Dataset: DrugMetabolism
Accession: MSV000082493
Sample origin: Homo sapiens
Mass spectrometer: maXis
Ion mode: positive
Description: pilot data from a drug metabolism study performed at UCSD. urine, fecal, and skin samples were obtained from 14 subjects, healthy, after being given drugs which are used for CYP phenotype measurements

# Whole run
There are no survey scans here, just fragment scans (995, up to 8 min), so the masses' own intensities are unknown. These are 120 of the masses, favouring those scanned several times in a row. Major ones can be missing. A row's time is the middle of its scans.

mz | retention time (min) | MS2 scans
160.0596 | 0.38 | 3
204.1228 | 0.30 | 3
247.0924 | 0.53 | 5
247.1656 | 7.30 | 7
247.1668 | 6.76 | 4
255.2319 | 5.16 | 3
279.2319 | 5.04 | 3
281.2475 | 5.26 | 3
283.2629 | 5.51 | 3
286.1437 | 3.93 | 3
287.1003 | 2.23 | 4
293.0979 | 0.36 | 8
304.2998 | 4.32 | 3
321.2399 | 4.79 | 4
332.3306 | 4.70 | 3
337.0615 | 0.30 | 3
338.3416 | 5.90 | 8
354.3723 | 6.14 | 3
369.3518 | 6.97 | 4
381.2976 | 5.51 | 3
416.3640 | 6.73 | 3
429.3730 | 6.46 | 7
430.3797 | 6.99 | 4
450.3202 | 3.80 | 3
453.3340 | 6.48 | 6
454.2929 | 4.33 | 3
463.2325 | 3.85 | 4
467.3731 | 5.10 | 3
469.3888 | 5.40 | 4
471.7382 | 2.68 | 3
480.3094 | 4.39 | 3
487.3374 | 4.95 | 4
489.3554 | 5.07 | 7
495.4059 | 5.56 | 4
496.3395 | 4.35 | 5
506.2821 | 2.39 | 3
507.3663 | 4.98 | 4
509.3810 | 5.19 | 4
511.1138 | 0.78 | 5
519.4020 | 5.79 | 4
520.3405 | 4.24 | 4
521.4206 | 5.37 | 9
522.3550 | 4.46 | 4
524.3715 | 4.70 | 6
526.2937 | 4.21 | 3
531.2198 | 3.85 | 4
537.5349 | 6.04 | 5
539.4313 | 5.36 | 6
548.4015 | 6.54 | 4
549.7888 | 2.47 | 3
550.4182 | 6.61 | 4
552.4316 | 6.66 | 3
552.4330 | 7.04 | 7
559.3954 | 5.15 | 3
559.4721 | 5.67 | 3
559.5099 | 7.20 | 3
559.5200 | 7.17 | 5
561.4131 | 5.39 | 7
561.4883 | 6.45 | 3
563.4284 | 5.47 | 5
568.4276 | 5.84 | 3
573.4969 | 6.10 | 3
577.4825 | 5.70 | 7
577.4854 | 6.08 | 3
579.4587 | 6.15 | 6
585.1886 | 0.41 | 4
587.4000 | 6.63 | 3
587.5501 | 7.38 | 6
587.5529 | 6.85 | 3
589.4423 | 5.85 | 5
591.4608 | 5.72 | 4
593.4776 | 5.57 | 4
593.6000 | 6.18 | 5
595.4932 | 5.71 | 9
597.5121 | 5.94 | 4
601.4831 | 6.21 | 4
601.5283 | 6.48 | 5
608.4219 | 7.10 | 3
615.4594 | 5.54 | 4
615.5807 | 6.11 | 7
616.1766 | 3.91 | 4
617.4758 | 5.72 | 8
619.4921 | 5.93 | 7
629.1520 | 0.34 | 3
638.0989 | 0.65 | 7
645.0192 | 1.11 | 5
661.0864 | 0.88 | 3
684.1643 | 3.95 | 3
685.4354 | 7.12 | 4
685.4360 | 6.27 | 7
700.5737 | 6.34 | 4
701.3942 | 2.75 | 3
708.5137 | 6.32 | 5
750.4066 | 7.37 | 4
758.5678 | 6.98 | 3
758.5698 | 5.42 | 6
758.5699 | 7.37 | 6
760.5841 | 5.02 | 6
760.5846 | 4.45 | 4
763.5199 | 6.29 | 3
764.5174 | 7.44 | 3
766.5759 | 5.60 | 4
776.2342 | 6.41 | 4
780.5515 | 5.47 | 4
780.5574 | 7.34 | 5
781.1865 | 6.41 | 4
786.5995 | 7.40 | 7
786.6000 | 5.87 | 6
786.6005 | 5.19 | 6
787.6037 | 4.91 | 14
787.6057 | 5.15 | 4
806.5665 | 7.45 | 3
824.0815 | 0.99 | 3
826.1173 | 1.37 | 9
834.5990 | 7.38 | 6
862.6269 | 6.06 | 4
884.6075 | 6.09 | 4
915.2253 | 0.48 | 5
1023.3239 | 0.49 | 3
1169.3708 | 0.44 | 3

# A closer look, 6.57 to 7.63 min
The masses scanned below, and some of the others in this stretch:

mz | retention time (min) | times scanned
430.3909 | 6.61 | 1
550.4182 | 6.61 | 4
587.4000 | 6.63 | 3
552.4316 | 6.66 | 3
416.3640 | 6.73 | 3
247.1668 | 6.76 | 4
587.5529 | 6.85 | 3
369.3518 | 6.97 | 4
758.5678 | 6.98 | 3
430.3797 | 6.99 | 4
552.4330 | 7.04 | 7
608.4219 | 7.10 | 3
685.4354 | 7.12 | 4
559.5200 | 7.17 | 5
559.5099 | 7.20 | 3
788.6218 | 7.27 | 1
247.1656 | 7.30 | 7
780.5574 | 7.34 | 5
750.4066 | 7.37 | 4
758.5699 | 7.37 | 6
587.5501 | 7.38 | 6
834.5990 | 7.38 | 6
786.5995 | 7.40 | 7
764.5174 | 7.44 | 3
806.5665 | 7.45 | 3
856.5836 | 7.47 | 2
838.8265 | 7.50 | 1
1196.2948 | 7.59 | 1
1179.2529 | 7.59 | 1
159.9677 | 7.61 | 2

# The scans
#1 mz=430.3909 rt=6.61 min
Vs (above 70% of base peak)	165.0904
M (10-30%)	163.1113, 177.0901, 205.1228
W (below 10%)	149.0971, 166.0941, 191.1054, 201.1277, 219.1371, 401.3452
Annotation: Formula candidates: C25H52NO4+ 0.54. If C25H52NO4+: fragments: 165.0904 C10H13O2+, 163.1113 C11H15O+, 149.0971 C10H13O+. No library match.

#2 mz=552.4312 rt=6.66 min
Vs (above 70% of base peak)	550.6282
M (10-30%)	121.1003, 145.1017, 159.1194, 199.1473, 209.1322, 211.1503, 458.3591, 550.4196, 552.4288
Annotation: No confident formula. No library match.

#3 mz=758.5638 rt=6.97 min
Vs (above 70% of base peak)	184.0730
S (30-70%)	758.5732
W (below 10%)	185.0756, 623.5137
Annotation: C42H81NO8P+; most likely C42H80NO8P as [M+H]+. No structure assigned.

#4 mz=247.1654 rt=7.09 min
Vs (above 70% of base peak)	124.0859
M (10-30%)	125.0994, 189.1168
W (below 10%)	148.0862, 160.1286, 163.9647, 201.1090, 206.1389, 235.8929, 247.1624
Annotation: Ion formula probably C12H19N6+. A better scan would help confirm this.
Peaks:
  206.1389 = C10H16N5+ loss of C2H3N
  148.0862 = C8H10N3+ loss of C4H9N3
  124.0859 = C6H10N3+

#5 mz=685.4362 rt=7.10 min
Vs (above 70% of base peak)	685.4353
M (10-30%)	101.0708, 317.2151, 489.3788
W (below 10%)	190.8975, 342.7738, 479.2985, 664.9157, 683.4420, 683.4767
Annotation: Ion formula probably C42H63NaO4P+. Another ion of the same compound would help confirm this.

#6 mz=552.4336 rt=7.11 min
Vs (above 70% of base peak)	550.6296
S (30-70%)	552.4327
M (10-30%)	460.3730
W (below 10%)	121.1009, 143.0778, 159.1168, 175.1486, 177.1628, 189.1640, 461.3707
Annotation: By mass alone: 159.1168 C12H15+, 121.1009 C9H13+. No confident formula. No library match.

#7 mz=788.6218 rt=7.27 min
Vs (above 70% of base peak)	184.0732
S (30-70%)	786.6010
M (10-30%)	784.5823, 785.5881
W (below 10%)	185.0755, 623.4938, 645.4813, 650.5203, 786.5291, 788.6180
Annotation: C44H87NO8P+; most likely C44H86NO8P as [M+H]+. No structure assigned.

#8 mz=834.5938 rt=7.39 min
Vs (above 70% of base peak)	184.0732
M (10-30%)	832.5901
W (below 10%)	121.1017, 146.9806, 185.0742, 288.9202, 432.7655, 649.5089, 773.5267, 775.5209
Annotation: Ion formula C46H86NNaO8P+; adduct and structure open. Likely class: Glycerophospholipids. Another ion of the same compound would help confirm this.
Peaks:
  775.5209 = C43H77NaO8P+ loss of C3H9N
  146.9806 = C2H5NaO4P+

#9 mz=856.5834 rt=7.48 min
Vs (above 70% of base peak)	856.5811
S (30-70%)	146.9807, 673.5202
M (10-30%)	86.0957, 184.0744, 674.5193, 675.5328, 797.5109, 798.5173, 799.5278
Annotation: Ion formula probably C48H84NNaO8P+.
Peaks:
  856.5811 = C48H84NNaO8P+ precursor
  799.5278 = C45H77NaO8P+ loss of C3H7N
  797.5109 = C45H75NaO8P+ loss of C3H9N
  146.9807 = C2H5NaO4P+
  86.0957 = C5H12N+

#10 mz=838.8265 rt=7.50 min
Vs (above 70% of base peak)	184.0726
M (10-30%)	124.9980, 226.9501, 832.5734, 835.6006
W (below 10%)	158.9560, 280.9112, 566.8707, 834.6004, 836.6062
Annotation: Probably not a sample metabolite as such: salt cluster ion, C12H8O20F6Na11+. A better scan would help confirm this.

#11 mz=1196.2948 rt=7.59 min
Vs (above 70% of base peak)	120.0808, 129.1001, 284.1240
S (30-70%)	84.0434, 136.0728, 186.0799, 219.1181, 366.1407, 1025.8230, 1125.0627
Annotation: By mass alone: 120.0808 C8H10N+. Commonly read as 120.0808 (phenylalanine immonium), though other structures fit. No confident formula. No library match.

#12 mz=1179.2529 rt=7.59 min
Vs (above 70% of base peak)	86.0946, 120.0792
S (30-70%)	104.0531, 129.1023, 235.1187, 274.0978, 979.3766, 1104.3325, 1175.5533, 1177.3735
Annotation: By mass alone: 86.0946 C5H12N+. Commonly read as 86.0946 (leucine or isoleucine immonium), though other structures fit. No confident formula. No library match.

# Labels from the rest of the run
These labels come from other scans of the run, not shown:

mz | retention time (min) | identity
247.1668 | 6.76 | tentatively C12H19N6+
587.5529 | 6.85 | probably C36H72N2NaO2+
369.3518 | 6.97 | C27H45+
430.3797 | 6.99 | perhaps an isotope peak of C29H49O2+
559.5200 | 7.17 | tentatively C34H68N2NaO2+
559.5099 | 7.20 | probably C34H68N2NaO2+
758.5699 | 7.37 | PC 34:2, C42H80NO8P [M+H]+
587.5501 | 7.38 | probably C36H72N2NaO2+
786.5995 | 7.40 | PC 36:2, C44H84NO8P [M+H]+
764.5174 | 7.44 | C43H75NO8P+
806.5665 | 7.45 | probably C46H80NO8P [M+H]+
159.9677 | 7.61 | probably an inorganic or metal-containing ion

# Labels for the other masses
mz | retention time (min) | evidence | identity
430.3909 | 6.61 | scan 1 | no label
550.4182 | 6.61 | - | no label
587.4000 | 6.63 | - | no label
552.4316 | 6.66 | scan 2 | no label
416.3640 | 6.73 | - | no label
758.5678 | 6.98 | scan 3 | probably C42H80NO8P [M+H]+
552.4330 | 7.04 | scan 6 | no label
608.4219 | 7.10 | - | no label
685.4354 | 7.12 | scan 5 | tentatively C42H63NaO4P+
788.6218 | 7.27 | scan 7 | probably C44H86NO8P [M+H]+
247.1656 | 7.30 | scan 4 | tentatively C12H19N6+
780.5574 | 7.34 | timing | probably [M+Na]+ of the molecule that gives 758.5699 (PC 34:2)
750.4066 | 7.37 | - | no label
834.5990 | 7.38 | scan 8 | probably C46H86NNaO8P+
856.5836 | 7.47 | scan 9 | tentatively C48H84NNaO8P+
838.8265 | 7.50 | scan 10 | probably a salt cluster ion
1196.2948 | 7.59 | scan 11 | no label
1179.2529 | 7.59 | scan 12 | no label

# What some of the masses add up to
- At 7.37 min, 2 masses probably come from one molecule, PC 34:2 (C42H80NO8P): 758.5699 [M+H]+ and 780.5574 [M+Na]+.